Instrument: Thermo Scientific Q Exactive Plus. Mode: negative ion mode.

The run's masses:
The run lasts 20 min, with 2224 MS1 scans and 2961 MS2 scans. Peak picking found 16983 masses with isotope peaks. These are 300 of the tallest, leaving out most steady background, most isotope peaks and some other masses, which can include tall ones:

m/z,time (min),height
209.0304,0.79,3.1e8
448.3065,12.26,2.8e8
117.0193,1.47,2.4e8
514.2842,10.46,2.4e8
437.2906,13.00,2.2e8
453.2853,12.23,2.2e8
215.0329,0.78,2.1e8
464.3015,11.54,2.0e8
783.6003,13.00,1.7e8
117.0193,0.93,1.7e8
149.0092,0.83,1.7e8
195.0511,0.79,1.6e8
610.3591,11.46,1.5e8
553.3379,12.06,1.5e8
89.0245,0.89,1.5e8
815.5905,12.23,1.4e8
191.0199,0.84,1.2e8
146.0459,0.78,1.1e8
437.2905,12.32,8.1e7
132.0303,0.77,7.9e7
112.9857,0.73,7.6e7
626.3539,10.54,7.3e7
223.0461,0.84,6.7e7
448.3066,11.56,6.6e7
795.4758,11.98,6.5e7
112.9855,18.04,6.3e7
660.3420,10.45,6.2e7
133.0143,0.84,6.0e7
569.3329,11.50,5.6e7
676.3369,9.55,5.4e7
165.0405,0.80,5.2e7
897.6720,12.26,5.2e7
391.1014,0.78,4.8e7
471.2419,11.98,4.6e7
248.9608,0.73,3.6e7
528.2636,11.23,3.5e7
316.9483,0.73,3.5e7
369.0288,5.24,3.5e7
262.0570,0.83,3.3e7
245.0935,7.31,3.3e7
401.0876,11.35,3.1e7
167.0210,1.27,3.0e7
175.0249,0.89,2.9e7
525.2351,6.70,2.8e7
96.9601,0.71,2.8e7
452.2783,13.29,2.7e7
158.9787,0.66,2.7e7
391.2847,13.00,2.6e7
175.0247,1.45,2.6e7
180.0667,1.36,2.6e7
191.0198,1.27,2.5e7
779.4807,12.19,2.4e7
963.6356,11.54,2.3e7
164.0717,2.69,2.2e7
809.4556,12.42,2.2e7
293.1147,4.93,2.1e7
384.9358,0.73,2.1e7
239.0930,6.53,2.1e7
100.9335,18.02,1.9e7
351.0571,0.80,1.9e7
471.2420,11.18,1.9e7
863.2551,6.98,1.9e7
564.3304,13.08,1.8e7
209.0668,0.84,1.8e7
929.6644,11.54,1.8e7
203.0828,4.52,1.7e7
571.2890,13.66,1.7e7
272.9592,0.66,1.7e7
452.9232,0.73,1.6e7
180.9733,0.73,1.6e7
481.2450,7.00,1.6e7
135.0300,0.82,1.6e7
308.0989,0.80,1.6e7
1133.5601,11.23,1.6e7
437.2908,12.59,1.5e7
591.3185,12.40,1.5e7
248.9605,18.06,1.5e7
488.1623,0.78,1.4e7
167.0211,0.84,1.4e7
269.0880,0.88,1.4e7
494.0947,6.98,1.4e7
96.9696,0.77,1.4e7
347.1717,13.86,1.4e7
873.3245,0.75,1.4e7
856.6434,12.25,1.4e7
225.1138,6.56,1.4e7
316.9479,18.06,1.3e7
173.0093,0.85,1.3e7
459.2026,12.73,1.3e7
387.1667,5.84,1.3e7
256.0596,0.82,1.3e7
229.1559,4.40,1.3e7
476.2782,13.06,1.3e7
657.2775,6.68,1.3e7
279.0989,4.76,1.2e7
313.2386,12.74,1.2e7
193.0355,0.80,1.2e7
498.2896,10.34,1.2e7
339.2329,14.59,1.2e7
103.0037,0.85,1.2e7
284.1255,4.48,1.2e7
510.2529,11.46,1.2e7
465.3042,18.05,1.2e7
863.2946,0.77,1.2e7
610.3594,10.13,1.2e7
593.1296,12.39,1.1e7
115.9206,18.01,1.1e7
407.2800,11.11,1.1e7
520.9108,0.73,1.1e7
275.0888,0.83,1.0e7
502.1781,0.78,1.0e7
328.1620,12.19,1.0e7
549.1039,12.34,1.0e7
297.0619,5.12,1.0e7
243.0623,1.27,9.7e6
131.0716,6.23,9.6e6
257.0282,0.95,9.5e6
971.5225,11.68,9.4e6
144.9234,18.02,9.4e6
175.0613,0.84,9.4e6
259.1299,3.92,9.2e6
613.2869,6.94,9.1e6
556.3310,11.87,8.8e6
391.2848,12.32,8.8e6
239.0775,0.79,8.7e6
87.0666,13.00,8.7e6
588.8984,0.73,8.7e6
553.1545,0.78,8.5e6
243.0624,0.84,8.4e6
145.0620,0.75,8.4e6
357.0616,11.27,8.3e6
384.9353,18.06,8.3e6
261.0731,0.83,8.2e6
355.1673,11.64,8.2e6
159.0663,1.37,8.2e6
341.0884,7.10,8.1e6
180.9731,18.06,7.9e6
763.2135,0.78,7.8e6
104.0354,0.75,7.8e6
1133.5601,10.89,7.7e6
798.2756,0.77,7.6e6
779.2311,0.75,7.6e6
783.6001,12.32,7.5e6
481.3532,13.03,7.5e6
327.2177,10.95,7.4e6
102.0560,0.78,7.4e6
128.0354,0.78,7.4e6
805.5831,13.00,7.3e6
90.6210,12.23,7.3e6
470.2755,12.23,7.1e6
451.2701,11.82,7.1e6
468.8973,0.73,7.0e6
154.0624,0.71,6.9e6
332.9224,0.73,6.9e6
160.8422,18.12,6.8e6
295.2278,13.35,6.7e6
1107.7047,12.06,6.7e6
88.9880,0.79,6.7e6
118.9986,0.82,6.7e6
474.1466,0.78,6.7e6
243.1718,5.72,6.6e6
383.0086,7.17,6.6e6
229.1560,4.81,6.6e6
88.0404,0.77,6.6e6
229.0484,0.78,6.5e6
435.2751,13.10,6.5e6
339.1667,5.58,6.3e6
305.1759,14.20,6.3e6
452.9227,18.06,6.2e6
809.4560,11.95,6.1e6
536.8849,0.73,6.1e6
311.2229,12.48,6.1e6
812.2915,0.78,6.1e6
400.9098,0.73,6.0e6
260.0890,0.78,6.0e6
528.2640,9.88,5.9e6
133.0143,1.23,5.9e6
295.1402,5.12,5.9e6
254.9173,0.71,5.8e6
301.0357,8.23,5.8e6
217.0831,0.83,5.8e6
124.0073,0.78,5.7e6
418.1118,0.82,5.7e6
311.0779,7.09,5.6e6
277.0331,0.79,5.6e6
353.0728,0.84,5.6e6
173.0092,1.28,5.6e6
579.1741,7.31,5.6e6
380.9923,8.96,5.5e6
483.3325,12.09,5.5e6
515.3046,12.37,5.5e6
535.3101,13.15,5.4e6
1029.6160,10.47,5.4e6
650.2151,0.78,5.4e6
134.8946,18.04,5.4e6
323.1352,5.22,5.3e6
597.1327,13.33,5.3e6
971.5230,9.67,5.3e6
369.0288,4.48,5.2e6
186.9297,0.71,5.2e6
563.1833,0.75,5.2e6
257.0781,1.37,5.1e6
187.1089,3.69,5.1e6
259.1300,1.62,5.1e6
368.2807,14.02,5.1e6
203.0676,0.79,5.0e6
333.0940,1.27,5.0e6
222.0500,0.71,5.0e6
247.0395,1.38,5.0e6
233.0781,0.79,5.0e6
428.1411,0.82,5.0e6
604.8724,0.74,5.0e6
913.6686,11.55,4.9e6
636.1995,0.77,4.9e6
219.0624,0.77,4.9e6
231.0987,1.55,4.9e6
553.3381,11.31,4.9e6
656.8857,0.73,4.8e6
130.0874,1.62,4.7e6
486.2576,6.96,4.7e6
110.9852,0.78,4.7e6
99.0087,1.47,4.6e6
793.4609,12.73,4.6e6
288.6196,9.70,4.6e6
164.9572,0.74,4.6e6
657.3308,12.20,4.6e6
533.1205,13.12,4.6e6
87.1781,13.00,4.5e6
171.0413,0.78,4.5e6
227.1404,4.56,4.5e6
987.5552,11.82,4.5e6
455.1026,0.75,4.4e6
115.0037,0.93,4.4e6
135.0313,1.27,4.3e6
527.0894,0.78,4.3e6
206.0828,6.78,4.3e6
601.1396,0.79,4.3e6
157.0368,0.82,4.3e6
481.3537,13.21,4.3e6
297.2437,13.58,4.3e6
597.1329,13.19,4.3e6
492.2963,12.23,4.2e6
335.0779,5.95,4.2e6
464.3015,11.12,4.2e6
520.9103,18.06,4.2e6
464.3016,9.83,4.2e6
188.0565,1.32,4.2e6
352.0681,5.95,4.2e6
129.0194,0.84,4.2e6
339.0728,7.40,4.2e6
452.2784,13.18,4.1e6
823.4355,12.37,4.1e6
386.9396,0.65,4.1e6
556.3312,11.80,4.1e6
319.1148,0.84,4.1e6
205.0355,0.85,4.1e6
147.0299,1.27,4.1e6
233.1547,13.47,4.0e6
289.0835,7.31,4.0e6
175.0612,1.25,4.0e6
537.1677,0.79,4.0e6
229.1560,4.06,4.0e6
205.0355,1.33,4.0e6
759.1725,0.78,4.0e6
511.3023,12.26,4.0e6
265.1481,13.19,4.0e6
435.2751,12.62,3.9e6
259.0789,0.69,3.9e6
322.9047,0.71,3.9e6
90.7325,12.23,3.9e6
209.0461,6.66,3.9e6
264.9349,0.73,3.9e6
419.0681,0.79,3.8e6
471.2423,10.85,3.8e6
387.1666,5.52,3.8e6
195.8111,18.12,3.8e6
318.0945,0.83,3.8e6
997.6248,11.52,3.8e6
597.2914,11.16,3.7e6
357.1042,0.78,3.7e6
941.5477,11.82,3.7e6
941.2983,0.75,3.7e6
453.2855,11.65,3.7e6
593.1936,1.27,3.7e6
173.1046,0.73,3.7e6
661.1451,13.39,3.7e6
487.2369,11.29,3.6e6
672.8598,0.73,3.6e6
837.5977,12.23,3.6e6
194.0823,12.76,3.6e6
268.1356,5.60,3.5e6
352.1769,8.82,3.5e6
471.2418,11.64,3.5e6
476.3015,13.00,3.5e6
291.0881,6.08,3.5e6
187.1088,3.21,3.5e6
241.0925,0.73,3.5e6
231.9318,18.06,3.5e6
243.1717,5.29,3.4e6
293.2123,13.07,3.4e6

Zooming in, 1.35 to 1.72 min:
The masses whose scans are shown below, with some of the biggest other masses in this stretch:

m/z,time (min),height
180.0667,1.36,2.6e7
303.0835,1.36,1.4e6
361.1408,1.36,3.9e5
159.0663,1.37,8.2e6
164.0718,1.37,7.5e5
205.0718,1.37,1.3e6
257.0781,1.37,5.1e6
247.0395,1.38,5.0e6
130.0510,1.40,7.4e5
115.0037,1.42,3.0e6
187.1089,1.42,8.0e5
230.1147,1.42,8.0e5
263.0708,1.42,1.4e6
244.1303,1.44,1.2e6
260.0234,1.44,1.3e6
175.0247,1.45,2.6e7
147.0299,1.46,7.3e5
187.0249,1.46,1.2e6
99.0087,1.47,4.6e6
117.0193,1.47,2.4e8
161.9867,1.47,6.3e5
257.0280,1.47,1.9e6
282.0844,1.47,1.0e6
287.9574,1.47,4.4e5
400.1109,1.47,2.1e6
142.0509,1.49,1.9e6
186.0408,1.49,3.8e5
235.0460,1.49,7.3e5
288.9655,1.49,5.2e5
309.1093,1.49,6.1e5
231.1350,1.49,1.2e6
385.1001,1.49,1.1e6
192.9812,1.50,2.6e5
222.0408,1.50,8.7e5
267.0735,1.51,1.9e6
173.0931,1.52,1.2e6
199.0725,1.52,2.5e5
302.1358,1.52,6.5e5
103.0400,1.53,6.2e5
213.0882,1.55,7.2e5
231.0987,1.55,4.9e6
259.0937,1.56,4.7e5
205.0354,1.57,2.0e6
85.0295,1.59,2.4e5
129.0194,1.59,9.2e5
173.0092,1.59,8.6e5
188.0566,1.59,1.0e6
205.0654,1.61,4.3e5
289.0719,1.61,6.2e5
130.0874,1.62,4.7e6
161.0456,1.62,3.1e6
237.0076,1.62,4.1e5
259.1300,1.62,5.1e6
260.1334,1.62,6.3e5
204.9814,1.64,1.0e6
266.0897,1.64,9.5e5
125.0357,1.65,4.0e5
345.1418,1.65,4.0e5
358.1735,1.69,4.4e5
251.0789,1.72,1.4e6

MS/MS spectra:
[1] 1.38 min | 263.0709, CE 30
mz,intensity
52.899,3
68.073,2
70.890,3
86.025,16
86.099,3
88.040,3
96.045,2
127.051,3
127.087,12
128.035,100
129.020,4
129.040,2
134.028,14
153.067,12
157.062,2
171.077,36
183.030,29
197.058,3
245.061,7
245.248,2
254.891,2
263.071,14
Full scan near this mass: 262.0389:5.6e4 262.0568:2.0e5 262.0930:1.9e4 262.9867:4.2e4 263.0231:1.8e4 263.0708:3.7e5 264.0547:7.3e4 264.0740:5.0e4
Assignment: Likely Glutamyl-S-methylcysteine, CSCC(NC(=O)CCC(N)C(=O)O)C(=O)O (C9H16N2O5S, [M-H]-).
Ranked candidates for C9H16N2O5S [M-H]-: Glutamyl-S-methylcysteine, CSCC(NC(=O)CCC(N)C(=O)O)C(=O)O 72%; none of these 28%
Fragment ions: 263.071 precursor; 183.030 C8H7O5-; 171.077 C7H11N2O3-; 153.067 C7H9N2O2-; 134.028 C4H8NO2S- (piece *NC(CSC)C(=O)O); 129.020 C5H5O4-; 128.035 C5H6NO3- (piece *C(=O)CCC(N)C(=O)O); 127.087 C6H11N2O-; 86.025 C3H4NO2-

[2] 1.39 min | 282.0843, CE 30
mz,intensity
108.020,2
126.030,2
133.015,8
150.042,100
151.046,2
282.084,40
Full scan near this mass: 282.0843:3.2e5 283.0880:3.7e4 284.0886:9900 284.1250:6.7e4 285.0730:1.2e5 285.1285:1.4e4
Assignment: Tentatively Guanosine, Nc1nc2c(ncn2C2OC(CO)C(O)C2O)c(=O)[nH]1 (C10H13N5O5, [M-H]-).
Ranked candidates for C10H13N5O5 [M-H]-: Guanosine, Nc1nc2c(ncn2C2OC(CO)C(O)C2O)c(=O)[nH]1 65%; Crotonoside, Nc1nc(O)nc2c1ncn2C1OC(CO)C(O)C1O 6%; none of these 29%
Fragment ions: 282.084 precursor; 150.042 C5H4N5O-

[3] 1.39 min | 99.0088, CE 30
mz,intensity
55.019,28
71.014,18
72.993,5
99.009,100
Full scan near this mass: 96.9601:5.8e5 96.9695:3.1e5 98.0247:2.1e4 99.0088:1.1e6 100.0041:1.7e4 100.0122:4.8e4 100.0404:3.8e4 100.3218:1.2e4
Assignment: Ion C4H3O3-, likely [M-H]- of C4H4O3; structure open.
Ranked candidates for C4H4O3 [M-H]-: Succinic anhydride, O=C1CCC(=O)O1 21%; 2-hydroxybut-3-ynoic acid, C#CC(O)C(=O)O 12%; none of these 67%
Fragment ions: 99.009 precursor; 72.993 C2HO3-; 71.014 C3H3O2-; 55.019 C3H3O-

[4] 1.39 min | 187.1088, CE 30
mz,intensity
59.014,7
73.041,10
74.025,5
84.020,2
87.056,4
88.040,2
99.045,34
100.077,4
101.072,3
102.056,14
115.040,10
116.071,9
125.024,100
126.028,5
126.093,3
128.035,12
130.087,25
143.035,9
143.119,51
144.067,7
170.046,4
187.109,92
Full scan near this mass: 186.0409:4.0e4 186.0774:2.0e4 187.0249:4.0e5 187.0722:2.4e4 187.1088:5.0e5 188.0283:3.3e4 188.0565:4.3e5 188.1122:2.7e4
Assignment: Composition C8H15N2O3-; not identified further. Class: Carboxylic acids and derivatives. Possibly formed in the source.
Fragment ions: 187.109 precursor; 144.067 C6H10NO3-; 143.119 C7H15N2O-; 130.087 C6H12NO2-; 128.035 C5H6NO3-; 116.071 C5H10NO2-; 115.040 C5H7O3-; 102.056 C4H8NO2-; 100.077 C5H10NO-; 99.045 C5H7O2-; 74.025 C2H4NO2-; 73.041 C2H5N2O-; 59.014 C2H3O2-

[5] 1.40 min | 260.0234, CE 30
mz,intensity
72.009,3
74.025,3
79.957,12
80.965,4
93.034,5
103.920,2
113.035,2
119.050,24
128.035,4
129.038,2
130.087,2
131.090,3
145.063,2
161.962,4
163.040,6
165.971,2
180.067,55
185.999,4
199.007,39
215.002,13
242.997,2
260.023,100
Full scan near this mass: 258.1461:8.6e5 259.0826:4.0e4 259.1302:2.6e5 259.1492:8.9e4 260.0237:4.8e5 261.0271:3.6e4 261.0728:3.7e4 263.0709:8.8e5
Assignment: Likely tyrosine O-sulfate, NC(Cc1ccc(OS(=O)(=O)O)cc1)C(=O)O (C9H11NO6S, [M-H]-).
Ranked candidates for C9H11NO6S [M-H]-: tyrosine O-sulfate, NC(Cc1ccc(OS(=O)(=O)O)cc1)C(=O)O 76%; none of these 24%
Fragment ions: 260.023 precursor; 215.002 C8H7O5S-; 199.007 C8H7O4S-; 180.067 C9H10NO3- (piece *Oc1ccc(CC(N)C(=O)O)cc1); 163.040 C9H7O3-; 128.035 C5H6NO3-; 119.050 C8H7O-; 93.034 C6H5O-; 80.965 HO3S-; 74.025 C2H4NO2- glycinate; 72.009 C2H2NO2-

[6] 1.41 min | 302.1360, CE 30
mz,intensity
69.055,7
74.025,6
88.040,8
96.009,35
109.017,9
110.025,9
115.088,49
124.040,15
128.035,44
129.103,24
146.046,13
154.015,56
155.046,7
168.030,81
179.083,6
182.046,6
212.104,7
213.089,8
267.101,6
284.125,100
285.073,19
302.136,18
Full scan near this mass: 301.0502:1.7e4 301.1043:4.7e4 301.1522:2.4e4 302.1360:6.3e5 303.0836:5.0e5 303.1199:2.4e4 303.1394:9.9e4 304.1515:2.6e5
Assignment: Ion C12H20N3O6-, likely [M-H]- of C12H21N3O6; structure open.
Ranked candidates for C12H21N3O6 [M-H]-: Val-Asp-Ala, CC(NC(=O)C(CC(=O)O)NC(=O)C(N)C(C)C)C(=O)O 18%; none of these 82%
Fragment ions: 302.136 precursor; 284.125 C12H18N3O5-; 213.089 C9H13N2O4-; 212.104 C9H14N3O3-; 182.046 C8H8NO4-; 179.083 C9H11N2O2-; 168.030 C7H6NO4-; 155.046 C6H7N2O3-; 154.015 C6H4NO4-; 146.046 C5H8NO4-; 129.103 C6H13N2O-; 128.035 C5H6NO3-; 124.040 C6H6NO2-; 115.088 C5H11N2O-; 110.025 C5H4NO2-; 96.009 C4H2NO2-; 88.040 C3H6NO2-; 74.025 C2H4NO2-

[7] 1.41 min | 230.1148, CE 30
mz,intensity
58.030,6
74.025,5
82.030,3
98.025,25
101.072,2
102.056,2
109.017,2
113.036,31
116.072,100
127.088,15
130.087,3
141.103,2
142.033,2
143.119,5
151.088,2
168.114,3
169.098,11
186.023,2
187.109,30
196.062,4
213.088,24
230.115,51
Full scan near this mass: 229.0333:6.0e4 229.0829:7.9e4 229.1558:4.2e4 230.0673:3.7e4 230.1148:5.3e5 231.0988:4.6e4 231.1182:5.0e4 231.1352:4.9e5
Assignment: Composition C9H16N3O4-; not identified further. Class: Carboxylic acids and derivatives.
Fragment ions: 230.115 precursor; 213.088 C9H13N2O4-; 187.109 C8H15N2O3-; 169.098 C8H13N2O2-; 143.119 C7H15N2O-; 127.088 C6H11N2O-; 116.072 C5H10NO2-; 113.036 C4H5N2O2-; 98.025 C4H4NO2-; 74.025 C2H4NO2-; 58.030 C2H4NO-

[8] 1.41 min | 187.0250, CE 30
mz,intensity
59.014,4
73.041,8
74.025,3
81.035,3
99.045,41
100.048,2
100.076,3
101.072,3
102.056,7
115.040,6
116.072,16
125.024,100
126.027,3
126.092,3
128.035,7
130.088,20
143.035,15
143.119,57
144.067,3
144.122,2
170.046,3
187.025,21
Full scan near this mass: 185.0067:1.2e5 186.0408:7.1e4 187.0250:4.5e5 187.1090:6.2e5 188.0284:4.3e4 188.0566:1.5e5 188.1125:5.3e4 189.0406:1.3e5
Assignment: Ion C7H7O6-, likely [M-H]- of C7H8O6; structure open.
Fragment ions: 187.025 precursor; 143.035 C6H7O4-; 125.024 C6H5O3-; 115.040 C5H7O3-; 99.045 C5H7O2-

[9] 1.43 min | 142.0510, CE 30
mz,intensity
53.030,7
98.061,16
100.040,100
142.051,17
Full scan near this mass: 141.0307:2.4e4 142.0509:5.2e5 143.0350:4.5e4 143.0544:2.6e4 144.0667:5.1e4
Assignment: Ion C6H8NO3-, likely [M-H]- of C6H9NO3; structure open.
Ranked candidates for C6H9NO3 [M-H]-: 1-acetylazetidine-2-carboxylic acid, CC(=O)N1CCC1C(=O)O 9%; 1-acetamidocyclopropane-1-carboxylic acid, CC(=O)NC1(C(=O)O)CC1 6%; 2-acetamidobut-2-enoic acid, CC=C(NC(C)=O)C(=O)O 4%; none of these 81%
Fragment ions: 142.051 precursor; 100.040 C4H6NO2-; 98.061 C5H8NO-

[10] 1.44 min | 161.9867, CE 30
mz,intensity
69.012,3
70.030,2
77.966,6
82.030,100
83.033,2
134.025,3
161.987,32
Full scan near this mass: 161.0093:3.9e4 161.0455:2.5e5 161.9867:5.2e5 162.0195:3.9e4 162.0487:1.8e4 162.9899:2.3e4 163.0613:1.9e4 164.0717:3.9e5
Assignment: Acesulfame, CC1=CC(=O)NS(=O)(=O)O1; C4H5NO4S, [M-H]-. No standard was run. Class: Organic sulfuric acids and derivatives.
Ranked candidates for C4H5NO4S [M-H]-: Acesulfame, CC1=CC(=O)NS(=O)(=O)O1 94%; none of these 6%
Fragment ions: 161.987 precursor; 82.030 C4H4NO-

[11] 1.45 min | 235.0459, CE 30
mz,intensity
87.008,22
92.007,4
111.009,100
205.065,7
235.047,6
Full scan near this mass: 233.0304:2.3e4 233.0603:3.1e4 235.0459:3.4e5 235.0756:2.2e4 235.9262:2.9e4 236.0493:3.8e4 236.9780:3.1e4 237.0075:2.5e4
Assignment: Composition C8H11O8-; not identified further. Class: Carboxylic acids and derivatives.
Fragment ions: 235.047 precursor; 111.009 C5H3O3-; 87.008 C3H3O3-

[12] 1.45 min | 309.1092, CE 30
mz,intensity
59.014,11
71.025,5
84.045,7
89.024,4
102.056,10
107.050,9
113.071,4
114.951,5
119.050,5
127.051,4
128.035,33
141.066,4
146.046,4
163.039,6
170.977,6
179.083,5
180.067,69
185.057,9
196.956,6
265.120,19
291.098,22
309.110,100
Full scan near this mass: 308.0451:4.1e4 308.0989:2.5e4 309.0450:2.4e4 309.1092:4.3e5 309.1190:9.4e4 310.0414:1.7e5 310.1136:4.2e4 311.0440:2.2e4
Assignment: Composition C14H17N2O6-; not identified further. Class: Carboxylic acids and derivatives.
Fragment ions: 309.110 precursor; 291.098 C14H15N2O5-; 265.120 C13H17N2O4-; 185.057 C7H9N2O4-; 180.067 C9H10NO3-; 179.083 C9H11N2O2-; 163.039 C9H7O3-; 146.046 C5H8NO4-; 141.066 C6H9N2O2-; 128.035 C5H6NO3-; 127.051 C5H7N2O2-; 119.050 C8H7O-; 113.071 C5H9N2O-; 107.050 C7H7O-; 102.056 C4H8NO2-; 89.024 C3H5O3-; 84.045 C4H6NO-; 71.025 C2H3N2O-; 59.014 C2H3O2-

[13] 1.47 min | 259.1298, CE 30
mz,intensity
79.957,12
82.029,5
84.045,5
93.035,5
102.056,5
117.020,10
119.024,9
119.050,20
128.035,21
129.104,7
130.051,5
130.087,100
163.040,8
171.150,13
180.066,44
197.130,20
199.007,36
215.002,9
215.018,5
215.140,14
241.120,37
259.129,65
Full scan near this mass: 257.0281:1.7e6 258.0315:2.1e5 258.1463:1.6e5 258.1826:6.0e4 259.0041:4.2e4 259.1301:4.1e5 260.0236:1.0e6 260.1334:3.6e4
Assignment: Tentatively Leu-Glu, CC(C)CC(N)C(=O)NC(CCC(=O)O)C(=O)O or a related isomer (C11H20N2O5, [M-H]-). Class: Carboxylic acids and derivatives.
Fragment ions: 259.129 precursor; 241.120 C11H17N2O4-; 215.140 C10H19N2O3-; 197.130 C10H17N2O2-; 180.066 C9H10NO3-; 171.150 C9H19N2O-; 163.040 C9H7O3-; 130.087 C6H12NO2-; 130.051 C5H8NO3-; 129.104 C6H13N2O-; 128.035 C5H6NO3-; 119.050 C8H7O-; 117.020 C4H5O4-; 102.056 C4H8NO2-; 93.035 C6H5O-; 84.045 C4H6NO-; 82.029 C4H4NO-

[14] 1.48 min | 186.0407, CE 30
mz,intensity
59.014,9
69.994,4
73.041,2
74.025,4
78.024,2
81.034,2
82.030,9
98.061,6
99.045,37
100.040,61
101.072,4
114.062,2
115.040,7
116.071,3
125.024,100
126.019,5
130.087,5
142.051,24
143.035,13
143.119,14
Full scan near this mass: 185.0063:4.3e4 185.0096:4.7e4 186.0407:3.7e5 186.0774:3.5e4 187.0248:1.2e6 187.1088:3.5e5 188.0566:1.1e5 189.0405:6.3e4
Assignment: Ion C7H8NO5-, likely [M-H]- of C7H9NO5; structure open.
Ranked candidates for C7H9NO5 [M-H]-: 2-acetamidopent-2-enedioic acid, CC(=O)NC(=CCC(=O)O)C(=O)O 18%; Macpca, O=C(O)CC(=O)NC1(C(=O)O)CC1 15%; none of these 67%
Fragment ions: 143.035 C6H7O4-; 142.051 C6H8NO3-; 126.019 C5H4NO3-; 125.024 C6H5O3-; 115.040 C5H7O3-; 100.040 C4H6NO2-; 99.045 C5H7O2-; 98.061 C5H8NO-; 82.030 C4H4NO-; 69.994 C2NO2-; 59.014 C2H3O2-

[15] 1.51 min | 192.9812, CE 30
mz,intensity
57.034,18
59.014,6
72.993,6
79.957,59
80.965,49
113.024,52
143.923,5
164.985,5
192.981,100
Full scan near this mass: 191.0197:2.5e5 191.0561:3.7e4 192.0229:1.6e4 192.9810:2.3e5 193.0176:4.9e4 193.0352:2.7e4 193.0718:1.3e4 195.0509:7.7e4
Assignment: Ion C5H5O6S-, likely [M-H]- of C5H6O6S; structure open.
Fragment ions: 192.981 precursor; 113.024 C5H5O3-; 80.965 HO3S-; 72.993 C2HO3-; 59.014 C2H3O2-; 57.034 C3H5O-

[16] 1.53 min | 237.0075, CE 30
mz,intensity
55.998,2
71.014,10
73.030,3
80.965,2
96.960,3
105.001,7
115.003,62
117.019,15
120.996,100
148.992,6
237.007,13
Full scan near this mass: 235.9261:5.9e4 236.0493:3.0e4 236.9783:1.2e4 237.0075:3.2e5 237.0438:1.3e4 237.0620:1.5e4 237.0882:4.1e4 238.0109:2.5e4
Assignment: Composition C7H9O7S-; not identified further.
Fragment ions: 237.007 precursor; 148.992 C4H5O4S-; 120.996 C3H5O3S-; 117.019 C4H5O4-; 115.003 C4H3O4-; 105.001 C3H5O2S-; 71.014 C3H3O2-

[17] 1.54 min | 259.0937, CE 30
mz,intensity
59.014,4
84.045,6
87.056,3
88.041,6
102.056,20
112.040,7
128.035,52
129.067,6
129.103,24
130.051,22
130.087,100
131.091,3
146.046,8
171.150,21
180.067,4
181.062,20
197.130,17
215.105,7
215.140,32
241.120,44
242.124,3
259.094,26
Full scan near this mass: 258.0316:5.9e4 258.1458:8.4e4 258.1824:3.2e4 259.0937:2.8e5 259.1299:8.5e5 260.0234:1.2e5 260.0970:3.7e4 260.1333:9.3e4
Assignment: Composition C10H15N2O6-; not identified further. Class: Carboxylic acids and derivatives.
Fragment ions: 259.094 precursor; 181.062 C8H9N2O3-; 146.046 C5H8NO4-; 130.087 C6H12NO2-; 130.051 C5H8NO3-; 129.103 C6H13N2O-; 129.067 C5H9N2O2-; 128.035 C5H6NO3-; 112.040 C5H6NO2-; 102.056 C4H8NO2-; 88.041 C3H6NO2-; 84.045 C4H6NO-

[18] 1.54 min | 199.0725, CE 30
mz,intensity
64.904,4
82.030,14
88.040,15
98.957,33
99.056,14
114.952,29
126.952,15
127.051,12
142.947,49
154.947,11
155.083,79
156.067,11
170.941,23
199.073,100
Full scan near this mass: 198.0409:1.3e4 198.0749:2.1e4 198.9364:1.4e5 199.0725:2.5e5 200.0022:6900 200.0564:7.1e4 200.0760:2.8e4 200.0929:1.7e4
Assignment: [M-H]- of C8H12N2O4; probably 2-[[(2S)-5-oxopyrrolidine-2-carbonyl]amino]propanoic acid, CC(NC(=O)C1CCC(=O)N1)C(=O)O or a near isomer.

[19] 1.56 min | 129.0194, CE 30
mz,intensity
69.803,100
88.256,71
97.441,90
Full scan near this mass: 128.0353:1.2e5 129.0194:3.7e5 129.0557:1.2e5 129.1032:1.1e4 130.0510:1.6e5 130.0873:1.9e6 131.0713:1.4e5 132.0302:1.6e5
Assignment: Best ion formula, uncertain: C5H5O4-. Possibly formed in the source. Some main peaks are unassigned, so the spectrum may be mixed.

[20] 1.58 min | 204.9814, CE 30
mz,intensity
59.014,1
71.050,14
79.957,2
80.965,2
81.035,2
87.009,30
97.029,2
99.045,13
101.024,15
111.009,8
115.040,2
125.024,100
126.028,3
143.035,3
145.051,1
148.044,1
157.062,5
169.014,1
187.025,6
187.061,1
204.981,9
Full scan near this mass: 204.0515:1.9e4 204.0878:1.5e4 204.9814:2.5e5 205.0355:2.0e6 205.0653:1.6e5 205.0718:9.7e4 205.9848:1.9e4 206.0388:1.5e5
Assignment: Best ion formula, uncertain: C6H5O6S-. The call may need more than this one scan. The spectrum may be mixed.
Ranked candidates for C6H6O6S [M-H]-: Pyrogallol-1-O-sulphate, O=S(=O)(O)Oc1cccc(O)c1O 4%; Pyrogallol-2-O-sulfate, O=S(=O)(O)Oc1c(O)cccc1O 4%; 4-hydroxycatechol sulfate, O=S(=O)(O)Oc1cc(O)ccc1O 4%; none of these 88%
Fragment ions: 204.981 precursor; 125.024 C6H5O3-; 111.009 C5H3O3-; 101.024 C4H5O3-; 87.009 C3H3O3-

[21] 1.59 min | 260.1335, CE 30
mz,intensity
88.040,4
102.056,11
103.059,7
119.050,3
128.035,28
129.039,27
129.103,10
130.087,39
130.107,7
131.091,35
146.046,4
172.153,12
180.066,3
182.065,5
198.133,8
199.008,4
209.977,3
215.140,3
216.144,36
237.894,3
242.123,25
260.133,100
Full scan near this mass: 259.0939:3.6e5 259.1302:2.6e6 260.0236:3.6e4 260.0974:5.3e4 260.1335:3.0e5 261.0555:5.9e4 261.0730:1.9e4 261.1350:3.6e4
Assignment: Composition C11H19N2O5-; not identified further. The selected precursor is its M+1 isotope peak.

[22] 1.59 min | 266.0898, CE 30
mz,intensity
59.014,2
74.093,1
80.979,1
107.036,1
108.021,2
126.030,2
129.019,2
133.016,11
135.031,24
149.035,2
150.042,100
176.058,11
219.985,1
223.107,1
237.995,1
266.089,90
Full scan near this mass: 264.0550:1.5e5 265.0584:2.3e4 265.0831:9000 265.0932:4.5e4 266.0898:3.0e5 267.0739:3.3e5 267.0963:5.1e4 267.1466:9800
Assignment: Neutral formula C10H13N5O4 ([M-H]-); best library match 2'-Deoxyguanosine, SMILES N=c1nc(O)c2ncn(C3CC(O)C(CO)O3)c2[nH]1. Class: Purine nucleosides.
Fragment ions: 266.089 precursor; 176.058 C7H6N5O-; 150.042 C5H4N5O- (piece *n1cnc2c(O)nc(=N)[nH]c21); 108.021 C4H2N3O-; 107.036 C4H3N4-; 59.014 C2H3O2-

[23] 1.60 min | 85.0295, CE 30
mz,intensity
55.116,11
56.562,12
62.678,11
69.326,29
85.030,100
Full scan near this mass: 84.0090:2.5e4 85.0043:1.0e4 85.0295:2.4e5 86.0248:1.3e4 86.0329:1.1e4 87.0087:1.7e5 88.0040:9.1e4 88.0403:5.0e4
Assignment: Composition C4H5O2-; not identified further. Possibly formed in the source.

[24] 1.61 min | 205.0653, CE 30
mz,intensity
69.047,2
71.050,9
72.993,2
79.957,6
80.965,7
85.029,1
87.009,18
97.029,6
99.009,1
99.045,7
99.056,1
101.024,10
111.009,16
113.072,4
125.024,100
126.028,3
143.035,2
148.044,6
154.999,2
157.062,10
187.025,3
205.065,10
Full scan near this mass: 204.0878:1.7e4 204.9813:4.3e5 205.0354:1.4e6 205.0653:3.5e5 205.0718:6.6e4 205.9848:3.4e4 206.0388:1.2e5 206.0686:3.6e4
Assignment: Composition C7H13N2O3S-; not identified further. Class: Carboxylic acids and derivatives.
Fragment ions: 205.065 precursor; 157.062 C6H9N2O3-; 148.044 C5H10NO2S-; 125.024 C6H5O3-; 111.009 C5H3O3-; 101.024 C4H5O3-; 99.045 C5H7O2-; 97.029 C5H5O2-; 87.009 C3H3O3-; 80.965 HO3S-; 71.050 C4H7O-

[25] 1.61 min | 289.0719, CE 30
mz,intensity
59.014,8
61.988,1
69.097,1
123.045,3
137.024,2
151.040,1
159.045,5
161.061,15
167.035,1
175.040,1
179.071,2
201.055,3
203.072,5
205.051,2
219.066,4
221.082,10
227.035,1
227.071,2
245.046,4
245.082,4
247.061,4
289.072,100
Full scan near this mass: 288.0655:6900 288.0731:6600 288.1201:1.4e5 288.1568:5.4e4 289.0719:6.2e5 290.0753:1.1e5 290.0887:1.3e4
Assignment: Ion C15H13O6-, likely [M-H]- of C15H14O6; structure open.
Ranked candidates for C15H14O6 [M-H]-: epicatechin, Oc1cc(O)c2c(c1)OC(c1ccc(O)c(O)c1)C(O)C2 7%; Oc1cc(O)c2c(c1)OC(c1cc(O)c(O)c(O)c1)CC2 7%; 3-(3,5-dihydroxyphenyl)-3,4-dihydro-2H-chromene-4,5,7-triol, Oc1cc(O)cc(C2COc3cc(O)cc(O)c3C2O)c1 7%; none of these 79%
Fragment ions: 289.072 precursor; 247.061 C13H11O5-; 245.082 C14H13O4-; 245.046 C13H9O5-; 227.071 C14H11O3-; 227.035 C13H7O4-; 219.066 C12H11O4-; 205.051 C11H9O4-; 203.072 C12H11O3-; 201.055 C12H9O3-; 175.040 C10H7O3-; 167.035 C8H7O4-; 161.061 C10H9O2-; 159.045 C10H7O2-; 151.040 C8H7O3-; 137.024 C7H5O3-; 123.045 C7H7O2-; 59.014 C2H3O2-

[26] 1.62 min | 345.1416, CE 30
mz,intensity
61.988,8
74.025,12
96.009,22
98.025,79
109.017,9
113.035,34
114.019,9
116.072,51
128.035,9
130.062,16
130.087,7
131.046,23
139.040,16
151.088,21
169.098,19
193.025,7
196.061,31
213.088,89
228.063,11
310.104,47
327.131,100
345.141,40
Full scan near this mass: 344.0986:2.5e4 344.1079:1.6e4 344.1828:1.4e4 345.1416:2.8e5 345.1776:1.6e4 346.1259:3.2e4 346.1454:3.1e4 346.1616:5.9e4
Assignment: Ion C13H21N4O7-, likely [M-H]- of C13H22N4O7; structure open.
Ranked candidates for C13H22N4O7 [M-H]-: Asn-Asp-Val, CC(C)C(NC(=O)C(CC(=O)O)NC(=O)C(N)CC(N)=O)C(=O)O 21%; Asp-Asn-Val, CC(C)C(NC(=O)C(CC(N)=O)NC(=O)C(N)CC(=O)O)C(=O)O 11%; none of these 68%
Fragment ions: 345.141 precursor; 327.131 C13H19N4O6-; 310.104 C13H16N3O6-; 228.063 C8H10N3O5-; 213.088 C9H13N2O4-; 196.061 C9H10NO4-; 169.098 C8H13N2O2-; 151.088 C8H11N2O-; 139.040 C7H7O3-; 131.046 C4H7N2O3-; 130.087 C6H12NO2-; 130.062 C4H8N3O2-; 128.035 C5H6NO3-; 116.072 C5H10NO2-; 114.019 C4H4NO3-; 113.035 C4H5N2O2-; 98.025 C4H4NO2-; 96.009 C4H2NO2-; 74.025 C2H4NO2-

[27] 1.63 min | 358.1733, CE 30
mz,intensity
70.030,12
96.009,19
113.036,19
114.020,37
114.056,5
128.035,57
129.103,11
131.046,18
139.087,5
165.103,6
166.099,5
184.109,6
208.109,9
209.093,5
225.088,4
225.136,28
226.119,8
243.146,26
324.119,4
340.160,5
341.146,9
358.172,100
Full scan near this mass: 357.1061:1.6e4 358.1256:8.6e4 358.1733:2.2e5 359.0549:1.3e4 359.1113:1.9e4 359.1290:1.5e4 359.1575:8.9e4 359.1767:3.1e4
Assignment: Ion C14H24N5O6-, likely [M-H]- of C14H25N5O6; structure open. Class: Polypeptides.
Fragment ions: 358.172 precursor; 341.146 C14H21N4O6-; 243.146 C10H19N4O3-; 226.119 C10H16N3O3-; 225.136 C10H17N4O2-; 225.088 C10H13N2O4-; 209.093 C10H13N2O3-; 208.109 C10H14N3O2-; 184.109 C8H14N3O2-; 166.099 C8H12N3O-; 165.103 C9H13N2O-; 139.087 C7H11N2O-; 131.046 C4H7N2O3-; 129.103 C6H13N2O-; 128.035 C5H6NO3-; 114.056 C5H8NO2-; 114.020 C4H4NO3-; 113.036 C4H5N2O2-; 96.009 C4H2NO2-; 70.030 C3H4NO-

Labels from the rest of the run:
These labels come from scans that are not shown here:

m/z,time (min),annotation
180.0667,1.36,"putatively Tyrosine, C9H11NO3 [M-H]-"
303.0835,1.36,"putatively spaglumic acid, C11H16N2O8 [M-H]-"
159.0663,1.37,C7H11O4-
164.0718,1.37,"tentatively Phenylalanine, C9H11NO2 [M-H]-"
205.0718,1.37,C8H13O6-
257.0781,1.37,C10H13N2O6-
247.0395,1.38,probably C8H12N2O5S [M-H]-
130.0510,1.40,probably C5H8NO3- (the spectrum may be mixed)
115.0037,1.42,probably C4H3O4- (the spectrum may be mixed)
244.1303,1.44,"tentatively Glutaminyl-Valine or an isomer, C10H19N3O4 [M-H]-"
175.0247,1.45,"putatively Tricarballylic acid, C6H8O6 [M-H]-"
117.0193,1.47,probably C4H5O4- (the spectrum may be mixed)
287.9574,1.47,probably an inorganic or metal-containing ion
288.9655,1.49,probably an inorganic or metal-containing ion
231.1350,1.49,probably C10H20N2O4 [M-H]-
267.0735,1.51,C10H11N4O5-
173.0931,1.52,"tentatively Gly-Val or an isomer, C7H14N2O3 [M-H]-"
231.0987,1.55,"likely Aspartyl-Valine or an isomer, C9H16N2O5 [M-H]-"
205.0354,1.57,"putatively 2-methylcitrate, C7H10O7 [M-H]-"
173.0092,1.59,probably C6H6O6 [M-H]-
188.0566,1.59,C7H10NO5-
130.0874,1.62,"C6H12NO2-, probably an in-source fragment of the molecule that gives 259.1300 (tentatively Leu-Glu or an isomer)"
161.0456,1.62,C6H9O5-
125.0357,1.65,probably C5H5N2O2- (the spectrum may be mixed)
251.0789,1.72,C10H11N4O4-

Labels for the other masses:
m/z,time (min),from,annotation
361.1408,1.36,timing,probably [2M-H]- of the molecule that gives 180.0667 (putatively Tyrosine)
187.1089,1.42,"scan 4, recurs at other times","C8H15N2O3- (perhaps background, or a peak's tail)"
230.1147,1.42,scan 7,C9H16N3O4-
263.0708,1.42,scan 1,"likely Glutamyl-S-methylcysteine, C9H16N2O5S [M-H]-"
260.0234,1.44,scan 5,"likely tyrosine O-sulfate, C9H11NO6S [M-H]-"
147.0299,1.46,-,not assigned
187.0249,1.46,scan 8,probably C7H8O6 [M-H]-
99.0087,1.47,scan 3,probably C4H4O3 [M-H]-
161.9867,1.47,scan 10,"Acesulfame, C4H5NO4S [M-H]-"
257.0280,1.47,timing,probably [M-H+CH3COONa]- of the molecule that gives 175.0247 (putatively Tricarballylic acid)
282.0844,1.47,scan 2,"tentatively Guanosine, C10H13N5O5 [M-H]-"
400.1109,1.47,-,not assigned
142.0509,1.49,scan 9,probably C6H9NO3 [M-H]-
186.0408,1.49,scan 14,probably C7H9NO5 [M-H]-
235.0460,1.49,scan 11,C8H11O8-
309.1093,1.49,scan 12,C14H17N2O6-
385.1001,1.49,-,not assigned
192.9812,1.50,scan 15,probably C5H6O6S [M-H]-
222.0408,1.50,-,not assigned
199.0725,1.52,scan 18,"likely 2-[[(2S)-5-oxopyrrolidine-2-carbonyl]amino]propanoic acid or an isomer, C8H12N2O4 [M-H]-"
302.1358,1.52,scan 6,probably C12H21N3O6 [M-H]-
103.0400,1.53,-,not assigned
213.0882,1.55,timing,probably [M-H-H2O]- of the molecule that gives 231.0987 (likely Aspartyl-Valine or an isomer)
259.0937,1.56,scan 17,C10H15N2O6-
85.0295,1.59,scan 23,probably C4H5O2-
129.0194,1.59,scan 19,tentatively C5H5O4- (the spectrum may be mixed)
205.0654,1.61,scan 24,C7H13N2O3S-
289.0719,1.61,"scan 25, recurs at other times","probably C15H14O6 [M-H]- (perhaps background, or a peak's tail)"
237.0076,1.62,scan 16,C7H9O7S-
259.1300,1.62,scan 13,"tentatively Leu-Glu or an isomer, C11H20N2O5 [M-H]-"
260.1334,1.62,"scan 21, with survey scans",probably an isotope peak of 259.1300
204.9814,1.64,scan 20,tentatively C6H5O6S- (the spectrum may be mixed)
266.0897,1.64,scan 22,"putatively 2'-Deoxyguanosine, C10H13N5O4 [M-H]-"
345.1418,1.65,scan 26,probably C13H22N4O7 [M-H]-
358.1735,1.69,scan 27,probably C14H25N5O6 [M-H]-

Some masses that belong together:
- At 1.36 min, 2 masses probably come from one molecule, putatively Tyrosine (C9H11NO3): 180.0667 [M-H]- and 361.1408 [2M-H]-.
- At 1.45 min, 2 masses probably come from one molecule, putatively Tricarballylic acid (C6H8O6): 175.0247 [M-H]- and 257.0280 [M-H+CH3COONa]-.
- At 1.55 min, 2 masses probably come from one molecule, likely Aspartyl-Valine or an isomer (C9H16N2O5): 231.0987 [M-H]- and 213.0882 [M-H-H2O]-.
- At 1.62 min, 2 masses probably come from one molecule, tentatively Leu-Glu or an isomer (C11H20N2O5): 259.1300 [M-H]- and 130.0874 fragment.